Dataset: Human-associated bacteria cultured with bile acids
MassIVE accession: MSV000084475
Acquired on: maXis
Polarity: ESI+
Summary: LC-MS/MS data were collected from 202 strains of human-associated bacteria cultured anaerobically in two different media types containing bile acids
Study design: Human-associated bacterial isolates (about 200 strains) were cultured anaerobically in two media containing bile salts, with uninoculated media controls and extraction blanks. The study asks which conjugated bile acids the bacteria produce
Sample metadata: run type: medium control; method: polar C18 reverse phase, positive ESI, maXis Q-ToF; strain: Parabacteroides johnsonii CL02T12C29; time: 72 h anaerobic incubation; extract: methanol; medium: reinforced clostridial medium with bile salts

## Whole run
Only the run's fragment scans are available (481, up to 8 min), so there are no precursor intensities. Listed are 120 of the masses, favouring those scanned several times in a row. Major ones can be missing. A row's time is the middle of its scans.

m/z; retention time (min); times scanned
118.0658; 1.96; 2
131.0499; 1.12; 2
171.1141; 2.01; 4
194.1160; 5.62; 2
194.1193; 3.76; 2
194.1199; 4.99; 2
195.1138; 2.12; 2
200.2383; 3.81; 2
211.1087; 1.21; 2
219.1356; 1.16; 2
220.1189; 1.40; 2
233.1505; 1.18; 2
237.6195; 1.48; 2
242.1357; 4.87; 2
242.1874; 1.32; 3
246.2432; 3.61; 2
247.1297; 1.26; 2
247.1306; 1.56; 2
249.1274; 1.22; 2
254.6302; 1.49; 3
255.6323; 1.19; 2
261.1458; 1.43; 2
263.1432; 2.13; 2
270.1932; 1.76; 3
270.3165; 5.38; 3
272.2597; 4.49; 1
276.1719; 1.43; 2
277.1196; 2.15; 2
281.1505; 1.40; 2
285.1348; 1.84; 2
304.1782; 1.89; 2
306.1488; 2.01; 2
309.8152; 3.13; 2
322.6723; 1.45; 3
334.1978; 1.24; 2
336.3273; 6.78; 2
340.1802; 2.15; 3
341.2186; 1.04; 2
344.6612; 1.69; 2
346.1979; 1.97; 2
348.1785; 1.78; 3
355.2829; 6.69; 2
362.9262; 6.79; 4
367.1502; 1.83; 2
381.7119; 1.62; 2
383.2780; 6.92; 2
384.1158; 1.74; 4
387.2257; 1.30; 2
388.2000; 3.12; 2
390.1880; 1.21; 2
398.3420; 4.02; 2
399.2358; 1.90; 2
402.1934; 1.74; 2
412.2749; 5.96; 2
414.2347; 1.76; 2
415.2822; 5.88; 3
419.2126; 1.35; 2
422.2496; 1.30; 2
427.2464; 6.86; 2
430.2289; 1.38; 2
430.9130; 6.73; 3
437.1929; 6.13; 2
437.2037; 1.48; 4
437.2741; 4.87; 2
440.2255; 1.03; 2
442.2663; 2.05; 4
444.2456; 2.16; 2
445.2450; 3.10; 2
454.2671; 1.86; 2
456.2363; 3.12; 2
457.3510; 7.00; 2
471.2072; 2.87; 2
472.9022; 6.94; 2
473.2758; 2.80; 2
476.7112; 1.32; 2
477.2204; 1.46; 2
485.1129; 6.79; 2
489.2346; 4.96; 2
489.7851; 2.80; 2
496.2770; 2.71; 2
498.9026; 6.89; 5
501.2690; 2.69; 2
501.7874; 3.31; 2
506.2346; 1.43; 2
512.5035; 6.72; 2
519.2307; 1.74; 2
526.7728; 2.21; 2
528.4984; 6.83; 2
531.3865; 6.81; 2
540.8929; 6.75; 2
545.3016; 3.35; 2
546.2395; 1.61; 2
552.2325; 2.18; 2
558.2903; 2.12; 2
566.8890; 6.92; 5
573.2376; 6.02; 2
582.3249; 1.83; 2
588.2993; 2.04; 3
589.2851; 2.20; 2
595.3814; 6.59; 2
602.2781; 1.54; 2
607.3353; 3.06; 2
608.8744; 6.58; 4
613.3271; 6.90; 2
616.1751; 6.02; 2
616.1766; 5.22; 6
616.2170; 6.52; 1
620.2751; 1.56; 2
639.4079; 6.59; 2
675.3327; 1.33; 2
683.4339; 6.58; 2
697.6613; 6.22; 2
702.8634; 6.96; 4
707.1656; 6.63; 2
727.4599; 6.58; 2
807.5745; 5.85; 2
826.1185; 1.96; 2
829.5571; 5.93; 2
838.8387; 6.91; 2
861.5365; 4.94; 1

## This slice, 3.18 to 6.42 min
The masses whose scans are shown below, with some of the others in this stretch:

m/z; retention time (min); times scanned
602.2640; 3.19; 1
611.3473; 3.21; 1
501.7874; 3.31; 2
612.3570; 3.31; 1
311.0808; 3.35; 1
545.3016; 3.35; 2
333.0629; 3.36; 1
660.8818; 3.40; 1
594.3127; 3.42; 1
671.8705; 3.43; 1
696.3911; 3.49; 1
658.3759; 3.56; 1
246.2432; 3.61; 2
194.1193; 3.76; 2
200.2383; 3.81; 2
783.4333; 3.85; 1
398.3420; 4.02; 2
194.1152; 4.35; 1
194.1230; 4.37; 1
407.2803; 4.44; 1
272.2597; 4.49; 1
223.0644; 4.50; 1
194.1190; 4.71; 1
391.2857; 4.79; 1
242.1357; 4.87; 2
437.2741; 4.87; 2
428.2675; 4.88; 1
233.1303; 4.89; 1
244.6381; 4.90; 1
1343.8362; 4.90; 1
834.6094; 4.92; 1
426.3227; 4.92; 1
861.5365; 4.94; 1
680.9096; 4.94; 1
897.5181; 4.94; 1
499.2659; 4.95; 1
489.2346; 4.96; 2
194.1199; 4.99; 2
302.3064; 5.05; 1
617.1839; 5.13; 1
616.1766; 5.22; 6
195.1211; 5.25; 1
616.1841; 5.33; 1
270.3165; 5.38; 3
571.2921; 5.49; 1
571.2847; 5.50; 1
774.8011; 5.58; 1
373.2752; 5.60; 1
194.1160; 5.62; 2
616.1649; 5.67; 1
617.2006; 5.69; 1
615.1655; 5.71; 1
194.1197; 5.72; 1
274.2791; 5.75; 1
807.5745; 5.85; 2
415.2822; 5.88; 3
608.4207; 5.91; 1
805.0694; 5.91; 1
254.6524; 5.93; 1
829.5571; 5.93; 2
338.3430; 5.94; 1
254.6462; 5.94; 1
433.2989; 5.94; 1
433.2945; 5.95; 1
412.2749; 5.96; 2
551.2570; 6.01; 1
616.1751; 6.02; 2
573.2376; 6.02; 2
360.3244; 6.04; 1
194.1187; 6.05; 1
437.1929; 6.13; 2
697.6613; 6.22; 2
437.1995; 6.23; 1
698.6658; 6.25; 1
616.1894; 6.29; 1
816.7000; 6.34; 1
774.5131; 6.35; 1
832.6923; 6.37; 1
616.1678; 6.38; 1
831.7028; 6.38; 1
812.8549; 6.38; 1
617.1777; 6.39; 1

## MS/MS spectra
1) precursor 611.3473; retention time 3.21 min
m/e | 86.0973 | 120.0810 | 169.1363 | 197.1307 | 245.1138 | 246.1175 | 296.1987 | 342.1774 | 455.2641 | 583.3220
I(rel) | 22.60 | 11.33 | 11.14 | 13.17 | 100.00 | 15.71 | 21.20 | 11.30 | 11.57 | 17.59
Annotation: Small ions: 120.0810 C8H10N+, 86.0973 C5H12N+. Commonly read as 86.0973 (leucine or isoleucine immonium), though other structures fit. No confident formula. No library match.

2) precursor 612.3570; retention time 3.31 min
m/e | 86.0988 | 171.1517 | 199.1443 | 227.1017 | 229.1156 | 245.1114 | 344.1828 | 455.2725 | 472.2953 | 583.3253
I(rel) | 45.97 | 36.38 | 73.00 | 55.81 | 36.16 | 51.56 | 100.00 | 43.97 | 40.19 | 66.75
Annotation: No confident formula. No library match.

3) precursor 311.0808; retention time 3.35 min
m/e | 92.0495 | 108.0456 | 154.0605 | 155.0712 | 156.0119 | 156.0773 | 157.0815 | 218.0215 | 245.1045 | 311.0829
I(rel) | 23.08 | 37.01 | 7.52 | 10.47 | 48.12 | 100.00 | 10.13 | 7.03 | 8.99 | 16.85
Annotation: Likely Sulfadimethoxine, COc1cc(NS(=O)(=O)c2ccc(N)cc2)nc(OC)n1 (C12H14N4O4S, [M+H]+). (p = 0.78). Likely class: Benzene and substituted derivatives.
Fragment ions:
92.0495 C6H6N+ from *c1ccc(N)cc1
154.0605 C6H8N3O2+ from *Nc1cc(OC)nc(OC)n1
155.0712 C8H11O3+ (loss of C4H4N4OS)
156.0119 C6H6NO2S+ from *S(=O)(=O)c1ccc(N)cc1
156.0773 C6H10N3O2+ from *Nc1cc(OC)nc(OC)n1
245.1045 C12H13N4O2+ (loss of H2O2S)
311.0829 C12H15N4O4S+ precursor
Candidates for C12H14N4O4S [M+H]+, with the chance of each:
Sulfadimethoxine, COc1cc(NS(=O)(=O)c2ccc(N)cc2)nc(OC)n1 78%
sulphamoprine, COc1cc(OC)nc(NS(=O)(=O)c2ccc(N)cc2)n1 9%
Sulfadoxine, COc1ncnc(NS(=O)(=O)c2ccc(N)cc2)c1OC 5%
something else 8%

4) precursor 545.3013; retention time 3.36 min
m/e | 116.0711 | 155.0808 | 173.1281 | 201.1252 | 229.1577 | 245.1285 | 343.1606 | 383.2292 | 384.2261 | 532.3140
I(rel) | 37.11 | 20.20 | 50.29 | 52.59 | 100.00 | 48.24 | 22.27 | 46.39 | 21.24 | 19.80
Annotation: Small ions: 116.0711 C5H10NO2+. No confident formula. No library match.

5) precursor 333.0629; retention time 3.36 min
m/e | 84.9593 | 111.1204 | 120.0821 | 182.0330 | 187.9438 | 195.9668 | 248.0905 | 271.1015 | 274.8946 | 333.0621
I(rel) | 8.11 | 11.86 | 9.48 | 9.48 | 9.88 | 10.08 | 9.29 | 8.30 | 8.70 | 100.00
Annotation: Elutes with scan 3, and together they fit one molecule, C12H14N4O4S, as [M+H]+ there and [M+Na]+ here. So this ion is probably C12H14N4NaO4S+.

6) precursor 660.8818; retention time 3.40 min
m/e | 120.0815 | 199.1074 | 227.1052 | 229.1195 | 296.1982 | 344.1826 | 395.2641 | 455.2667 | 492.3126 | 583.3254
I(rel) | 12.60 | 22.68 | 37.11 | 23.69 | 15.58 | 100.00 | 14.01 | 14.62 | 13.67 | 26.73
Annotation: Small ions: 120.0815 C8H10N+. No confident formula. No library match.

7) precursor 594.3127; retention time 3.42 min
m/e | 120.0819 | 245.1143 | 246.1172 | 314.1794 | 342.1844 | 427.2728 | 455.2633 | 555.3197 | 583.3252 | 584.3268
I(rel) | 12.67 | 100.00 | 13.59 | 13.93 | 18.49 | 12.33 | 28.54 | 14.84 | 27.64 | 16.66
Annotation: No confident formula. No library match.

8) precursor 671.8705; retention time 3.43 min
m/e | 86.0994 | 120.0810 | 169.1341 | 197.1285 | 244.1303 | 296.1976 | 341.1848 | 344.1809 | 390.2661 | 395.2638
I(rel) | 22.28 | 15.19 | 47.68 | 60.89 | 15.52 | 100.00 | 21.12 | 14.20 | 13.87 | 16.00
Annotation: Small ions: 169.1341 C9H17N2O+, 120.0810 C8H10N+. Commonly read as 120.0810 (phenylalanine immonium), though other structures fit. No confident formula. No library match.

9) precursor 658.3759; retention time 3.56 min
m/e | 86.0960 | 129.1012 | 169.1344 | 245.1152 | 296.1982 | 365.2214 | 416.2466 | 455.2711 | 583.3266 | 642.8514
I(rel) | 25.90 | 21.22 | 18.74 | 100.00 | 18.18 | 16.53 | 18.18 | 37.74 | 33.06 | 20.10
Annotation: Small ions: 169.1344 C9H17N2O+, 86.0960 C5H12N+. Commonly read as 86.0960 (leucine or isoleucine immonium), though other structures fit. No confident formula. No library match.

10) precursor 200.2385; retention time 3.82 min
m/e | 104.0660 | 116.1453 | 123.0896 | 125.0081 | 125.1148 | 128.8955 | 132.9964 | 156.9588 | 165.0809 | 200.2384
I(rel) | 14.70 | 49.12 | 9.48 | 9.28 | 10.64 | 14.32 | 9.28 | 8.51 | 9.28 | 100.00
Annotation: The ion is C13H30N+. This scan alone may not settle the call.

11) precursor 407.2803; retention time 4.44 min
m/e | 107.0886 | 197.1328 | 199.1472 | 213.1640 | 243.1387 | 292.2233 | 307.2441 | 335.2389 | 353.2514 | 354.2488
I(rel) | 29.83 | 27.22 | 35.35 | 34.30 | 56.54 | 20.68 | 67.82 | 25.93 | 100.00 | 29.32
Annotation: The ion is C24H39O5+.

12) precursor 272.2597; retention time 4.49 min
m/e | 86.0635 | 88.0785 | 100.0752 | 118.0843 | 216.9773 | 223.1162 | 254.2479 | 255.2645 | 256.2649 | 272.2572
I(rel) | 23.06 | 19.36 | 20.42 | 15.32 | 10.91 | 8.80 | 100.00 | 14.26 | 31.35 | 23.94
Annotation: Ion formula probably C16H34NO2+. (p = 0.84).
Fragment ions:
100.0752 C5H10NO+ (loss of C11H24O)
254.2479 C16H32NO+ (loss of H2O)
272.2572 C16H34NO2+ precursor

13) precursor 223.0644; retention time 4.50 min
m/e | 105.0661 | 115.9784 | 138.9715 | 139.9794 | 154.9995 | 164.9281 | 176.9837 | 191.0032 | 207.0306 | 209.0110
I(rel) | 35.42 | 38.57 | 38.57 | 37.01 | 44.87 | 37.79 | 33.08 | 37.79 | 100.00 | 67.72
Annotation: Ion formula probably C9H19S3+. This scan alone may not settle the call. Much of the strong signal is not assigned to this ion.

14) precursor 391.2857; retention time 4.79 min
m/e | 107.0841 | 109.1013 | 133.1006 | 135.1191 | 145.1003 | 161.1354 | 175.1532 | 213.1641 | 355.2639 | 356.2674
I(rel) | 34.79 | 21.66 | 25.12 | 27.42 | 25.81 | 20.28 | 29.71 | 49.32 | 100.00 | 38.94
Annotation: The ion is C24H39O4+.

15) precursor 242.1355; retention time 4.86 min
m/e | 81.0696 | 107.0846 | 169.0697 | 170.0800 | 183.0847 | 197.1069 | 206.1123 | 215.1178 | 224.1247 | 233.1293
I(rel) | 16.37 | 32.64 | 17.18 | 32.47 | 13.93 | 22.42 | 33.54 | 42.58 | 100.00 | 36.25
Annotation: Precursor loses H2O to 224.1247. No confident formula. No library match.

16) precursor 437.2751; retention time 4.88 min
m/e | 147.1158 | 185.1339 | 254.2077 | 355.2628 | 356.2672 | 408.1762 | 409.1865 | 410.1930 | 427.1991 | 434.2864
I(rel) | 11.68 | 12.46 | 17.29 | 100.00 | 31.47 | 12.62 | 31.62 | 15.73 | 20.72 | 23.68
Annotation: Ion formula probably C25H41O4S+. This scan alone may not settle the call. Much of the strong signal is not assigned to this ion.

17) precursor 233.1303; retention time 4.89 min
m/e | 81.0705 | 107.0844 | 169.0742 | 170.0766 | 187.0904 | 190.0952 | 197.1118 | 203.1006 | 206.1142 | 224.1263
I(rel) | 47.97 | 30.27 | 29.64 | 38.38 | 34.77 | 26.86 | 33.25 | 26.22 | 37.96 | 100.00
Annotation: Small ions: 81.0705 C6H9+. No confident formula. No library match.

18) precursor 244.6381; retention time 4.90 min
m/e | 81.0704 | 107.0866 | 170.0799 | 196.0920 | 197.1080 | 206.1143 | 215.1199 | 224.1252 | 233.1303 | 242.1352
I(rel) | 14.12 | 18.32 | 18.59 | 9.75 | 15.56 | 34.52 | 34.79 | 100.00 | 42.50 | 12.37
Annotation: No confident formula. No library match.

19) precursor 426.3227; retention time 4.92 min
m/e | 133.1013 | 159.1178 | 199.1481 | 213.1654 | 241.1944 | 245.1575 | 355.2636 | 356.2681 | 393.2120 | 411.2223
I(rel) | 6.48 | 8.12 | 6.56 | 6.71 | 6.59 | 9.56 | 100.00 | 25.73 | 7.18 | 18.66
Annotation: Tentatively cholic acid, CC(CCC(=O)O)C1CCC2C3C(O)CC4CC(O)CCC4(C)C3CC(O)C12C or a related isomer (C24H40O5, [M+NH4]+). This ion alone may not settle the call. (p = 0.61).
Fragment ions:
133.1013 C10H13+
199.1481 C15H19+
355.2636 C24H35O2+

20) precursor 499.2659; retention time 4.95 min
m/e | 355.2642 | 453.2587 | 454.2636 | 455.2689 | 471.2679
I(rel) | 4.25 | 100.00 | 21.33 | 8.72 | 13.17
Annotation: Ion formula probably C29H39O7+. This scan alone may not settle the call.

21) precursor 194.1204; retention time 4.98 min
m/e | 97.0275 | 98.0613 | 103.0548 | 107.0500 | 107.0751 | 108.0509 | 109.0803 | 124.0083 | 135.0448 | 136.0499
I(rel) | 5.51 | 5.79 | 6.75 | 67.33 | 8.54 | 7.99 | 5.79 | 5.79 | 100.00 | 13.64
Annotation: No confident formula. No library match.

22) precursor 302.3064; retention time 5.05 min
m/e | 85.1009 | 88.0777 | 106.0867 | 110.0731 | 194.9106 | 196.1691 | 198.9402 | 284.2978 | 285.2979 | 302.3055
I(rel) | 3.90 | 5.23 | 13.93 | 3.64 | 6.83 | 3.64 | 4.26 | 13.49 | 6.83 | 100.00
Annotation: The ion is C18H40NO2+.

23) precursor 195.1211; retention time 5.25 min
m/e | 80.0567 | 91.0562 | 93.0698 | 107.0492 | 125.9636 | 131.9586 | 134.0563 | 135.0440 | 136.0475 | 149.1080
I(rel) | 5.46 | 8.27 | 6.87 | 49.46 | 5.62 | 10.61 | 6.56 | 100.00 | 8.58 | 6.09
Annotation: The ion is C11H16NO2+. What was isolated is the M+1 isotope of that ion. (p = 0.97)

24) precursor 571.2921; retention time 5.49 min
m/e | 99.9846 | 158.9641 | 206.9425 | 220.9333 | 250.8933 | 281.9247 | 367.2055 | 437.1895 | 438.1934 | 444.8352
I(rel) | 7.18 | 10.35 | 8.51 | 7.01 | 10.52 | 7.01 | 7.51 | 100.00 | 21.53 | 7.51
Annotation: Ion formula probably C32H43O9+. This scan alone may not settle the call. Much of the strong signal is not assigned to this ion.

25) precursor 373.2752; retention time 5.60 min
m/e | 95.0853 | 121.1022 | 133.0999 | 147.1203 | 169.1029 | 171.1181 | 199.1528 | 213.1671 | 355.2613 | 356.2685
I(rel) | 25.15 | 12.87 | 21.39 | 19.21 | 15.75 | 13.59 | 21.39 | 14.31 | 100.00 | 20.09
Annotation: The ion is C24H37O3+.

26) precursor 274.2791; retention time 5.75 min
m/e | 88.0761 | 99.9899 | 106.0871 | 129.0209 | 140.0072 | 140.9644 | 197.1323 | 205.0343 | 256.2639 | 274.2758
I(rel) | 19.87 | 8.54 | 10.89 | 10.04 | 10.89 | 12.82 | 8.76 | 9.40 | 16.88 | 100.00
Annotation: No confident formula. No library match.

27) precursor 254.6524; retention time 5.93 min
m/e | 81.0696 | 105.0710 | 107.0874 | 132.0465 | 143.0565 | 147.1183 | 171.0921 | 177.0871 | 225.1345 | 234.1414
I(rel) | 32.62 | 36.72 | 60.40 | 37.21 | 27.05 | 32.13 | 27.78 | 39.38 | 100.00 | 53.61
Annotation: No confident formula. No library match.

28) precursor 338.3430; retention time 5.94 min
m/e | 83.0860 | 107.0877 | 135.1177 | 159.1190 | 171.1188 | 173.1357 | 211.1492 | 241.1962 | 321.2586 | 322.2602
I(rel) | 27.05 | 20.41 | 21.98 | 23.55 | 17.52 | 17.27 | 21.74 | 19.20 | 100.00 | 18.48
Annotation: The ion is C22H44NO+. This scan alone may not settle the call. Much of the strong signal is not assigned to this ion.

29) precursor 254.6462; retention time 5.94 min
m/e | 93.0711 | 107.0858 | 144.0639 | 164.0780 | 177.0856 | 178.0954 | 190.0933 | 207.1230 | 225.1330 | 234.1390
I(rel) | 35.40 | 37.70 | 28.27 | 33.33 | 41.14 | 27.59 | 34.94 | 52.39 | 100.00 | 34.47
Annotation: No confident formula. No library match.

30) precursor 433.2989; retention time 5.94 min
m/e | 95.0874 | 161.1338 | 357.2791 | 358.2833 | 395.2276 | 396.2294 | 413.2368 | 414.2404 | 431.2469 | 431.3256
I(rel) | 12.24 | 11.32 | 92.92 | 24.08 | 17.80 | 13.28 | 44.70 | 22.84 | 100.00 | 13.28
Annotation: No confident formula. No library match.

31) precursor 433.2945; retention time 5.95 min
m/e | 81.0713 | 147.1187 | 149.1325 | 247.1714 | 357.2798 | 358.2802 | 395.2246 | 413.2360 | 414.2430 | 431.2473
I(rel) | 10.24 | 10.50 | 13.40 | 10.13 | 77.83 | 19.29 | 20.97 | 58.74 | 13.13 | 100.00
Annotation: Ion formula probably C24H42NaO5+. This ion alone may not settle the call. Much of the strong signal is not assigned to this ion.

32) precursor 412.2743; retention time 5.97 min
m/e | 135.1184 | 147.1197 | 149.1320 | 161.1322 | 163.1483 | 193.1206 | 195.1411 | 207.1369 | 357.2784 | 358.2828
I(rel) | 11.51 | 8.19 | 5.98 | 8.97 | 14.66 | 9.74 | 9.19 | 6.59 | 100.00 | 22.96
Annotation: Small ions: 163.1483 C12H19+, 161.1322 C12H17+, 149.1320 C11H17+. No confident formula. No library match.

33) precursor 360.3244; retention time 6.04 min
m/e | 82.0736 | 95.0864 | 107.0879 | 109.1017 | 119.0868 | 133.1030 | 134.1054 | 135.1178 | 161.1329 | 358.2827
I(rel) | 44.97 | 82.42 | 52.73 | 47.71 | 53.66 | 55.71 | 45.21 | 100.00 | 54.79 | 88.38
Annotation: Ion formula probably C24H42NO+. This scan alone may not settle the call. Much of the strong signal is not assigned to this ion.

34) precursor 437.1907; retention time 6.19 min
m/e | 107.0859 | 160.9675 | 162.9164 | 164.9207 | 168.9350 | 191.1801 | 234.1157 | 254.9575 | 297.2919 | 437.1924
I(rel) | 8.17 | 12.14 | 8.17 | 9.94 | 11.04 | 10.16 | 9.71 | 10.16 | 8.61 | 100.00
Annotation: Ion formula probably C24H30NaO6+. This scan alone may not settle the call.

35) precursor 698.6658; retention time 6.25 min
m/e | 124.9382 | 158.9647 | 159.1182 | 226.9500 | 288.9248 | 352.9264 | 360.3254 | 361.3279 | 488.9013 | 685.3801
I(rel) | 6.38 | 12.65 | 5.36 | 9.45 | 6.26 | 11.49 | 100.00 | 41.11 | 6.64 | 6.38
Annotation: Ion formula probably C43H88NO5+. (p = 0.58).
Fragment ions:
360.3254 C24H42NO+

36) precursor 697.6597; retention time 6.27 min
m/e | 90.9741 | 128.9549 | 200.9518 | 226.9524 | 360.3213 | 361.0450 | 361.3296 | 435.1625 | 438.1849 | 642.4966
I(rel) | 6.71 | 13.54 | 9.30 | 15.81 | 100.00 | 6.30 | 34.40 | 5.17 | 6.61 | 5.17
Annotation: The ion is C44H86N2NaO2+. This scan alone may not settle the call.

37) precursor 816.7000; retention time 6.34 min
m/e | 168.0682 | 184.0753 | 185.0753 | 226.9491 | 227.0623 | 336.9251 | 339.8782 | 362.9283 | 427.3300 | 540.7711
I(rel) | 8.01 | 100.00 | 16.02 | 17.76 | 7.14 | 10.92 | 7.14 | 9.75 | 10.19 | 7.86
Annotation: Ion formula probably C47H96N2O6P+. What was isolated is the M+1 isotope of that ion. (p = 0.66)

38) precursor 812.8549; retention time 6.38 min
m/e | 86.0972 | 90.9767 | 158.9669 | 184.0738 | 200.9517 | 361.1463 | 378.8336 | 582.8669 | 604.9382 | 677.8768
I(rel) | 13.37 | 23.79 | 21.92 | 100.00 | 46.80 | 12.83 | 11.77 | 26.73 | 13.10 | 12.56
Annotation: Small ions: 86.0972 C5H12N+. No confident formula. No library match.

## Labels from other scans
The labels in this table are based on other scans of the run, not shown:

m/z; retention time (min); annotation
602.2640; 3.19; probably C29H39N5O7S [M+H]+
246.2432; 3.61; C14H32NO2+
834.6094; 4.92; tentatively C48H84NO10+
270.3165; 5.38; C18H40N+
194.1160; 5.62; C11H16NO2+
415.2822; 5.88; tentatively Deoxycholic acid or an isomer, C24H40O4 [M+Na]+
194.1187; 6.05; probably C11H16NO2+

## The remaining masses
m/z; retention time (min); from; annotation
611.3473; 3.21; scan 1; unlabelled
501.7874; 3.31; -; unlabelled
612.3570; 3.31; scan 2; unlabelled
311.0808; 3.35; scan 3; likely Sulfadimethoxine, C12H14N4O4S [M+H]+, often an added standard
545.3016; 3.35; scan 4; unlabelled
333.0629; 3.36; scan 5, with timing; probably [M+Na]+ of the molecule that gives 311.0808 (likely Sulfadimethoxine), often an added standard
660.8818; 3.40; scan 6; unlabelled
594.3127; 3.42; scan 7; unlabelled
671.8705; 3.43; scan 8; unlabelled
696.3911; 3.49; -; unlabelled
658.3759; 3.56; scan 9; unlabelled
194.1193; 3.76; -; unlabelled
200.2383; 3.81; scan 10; probably C13H30N+
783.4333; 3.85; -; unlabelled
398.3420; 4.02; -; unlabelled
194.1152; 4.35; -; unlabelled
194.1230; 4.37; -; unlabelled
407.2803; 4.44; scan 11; probably C24H39O5+
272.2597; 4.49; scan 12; tentatively C16H34NO2+
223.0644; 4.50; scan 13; tentatively C9H19S3+ (the spectrum may be mixed)
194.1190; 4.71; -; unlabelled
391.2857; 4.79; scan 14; probably C24H39O4+
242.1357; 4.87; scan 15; unlabelled
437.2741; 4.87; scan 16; tentatively C25H41O4S+ (the spectrum may be mixed)
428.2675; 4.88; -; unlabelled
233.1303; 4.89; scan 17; unlabelled
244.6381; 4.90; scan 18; unlabelled
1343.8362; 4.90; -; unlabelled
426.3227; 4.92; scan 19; tentatively cholic acid or an isomer, C24H40O5 [M+NH4]+
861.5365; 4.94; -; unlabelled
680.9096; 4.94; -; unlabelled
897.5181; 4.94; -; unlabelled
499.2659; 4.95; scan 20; tentatively C29H39O7+
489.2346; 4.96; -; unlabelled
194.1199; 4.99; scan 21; unlabelled
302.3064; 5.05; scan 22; probably C18H40NO2+
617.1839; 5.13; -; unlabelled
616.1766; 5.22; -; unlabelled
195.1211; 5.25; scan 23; perhaps an isotope peak of C11H16NO2+
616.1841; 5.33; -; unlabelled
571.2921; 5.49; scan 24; tentatively C32H43O9+ (the spectrum may be mixed)
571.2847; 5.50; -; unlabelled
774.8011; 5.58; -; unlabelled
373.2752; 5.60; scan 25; probably C24H37O3+
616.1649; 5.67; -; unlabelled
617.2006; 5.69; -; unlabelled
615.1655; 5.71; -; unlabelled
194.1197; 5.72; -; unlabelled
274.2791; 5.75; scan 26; unlabelled
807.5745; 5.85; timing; probably [2M+Na]+ of the molecule that gives 415.2822 (tentatively Deoxycholic acid or an isomer)
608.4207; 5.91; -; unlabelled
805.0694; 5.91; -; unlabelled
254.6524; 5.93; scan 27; unlabelled
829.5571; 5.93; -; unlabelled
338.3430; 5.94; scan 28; probably C22H44NO+ (the spectrum may be mixed)
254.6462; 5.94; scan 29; unlabelled
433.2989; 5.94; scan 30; unlabelled
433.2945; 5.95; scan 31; tentatively C24H42NaO5+ (the spectrum may be mixed)
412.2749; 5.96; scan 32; unlabelled
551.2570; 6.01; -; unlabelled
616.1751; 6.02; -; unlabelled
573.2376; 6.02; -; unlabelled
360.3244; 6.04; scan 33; tentatively C24H42NO+ (the spectrum may be mixed)
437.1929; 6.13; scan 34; tentatively C24H30NaO6+
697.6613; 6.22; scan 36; probably C44H86N2NaO2+
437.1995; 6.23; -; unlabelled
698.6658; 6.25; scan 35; tentatively C43H88NO5+
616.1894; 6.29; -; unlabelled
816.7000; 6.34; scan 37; perhaps an isotope peak of C47H96N2O6P+
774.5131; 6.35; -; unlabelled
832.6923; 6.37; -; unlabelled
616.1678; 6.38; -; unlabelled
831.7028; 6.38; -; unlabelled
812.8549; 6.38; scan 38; unlabelled
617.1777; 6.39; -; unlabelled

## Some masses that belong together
- At 3.35 min, 2 masses probably come from one molecule, likely Sulfadimethoxine (C12H14N4O4S), often an added standard: 311.0808 [M+H]+ and 333.0629 [M+Na]+.
- At 5.88 min, 2 masses probably come from one molecule, tentatively Deoxycholic acid or an isomer (C24H40O4): 415.2822 [M+Na]+ and 807.5745 [2M+Na]+.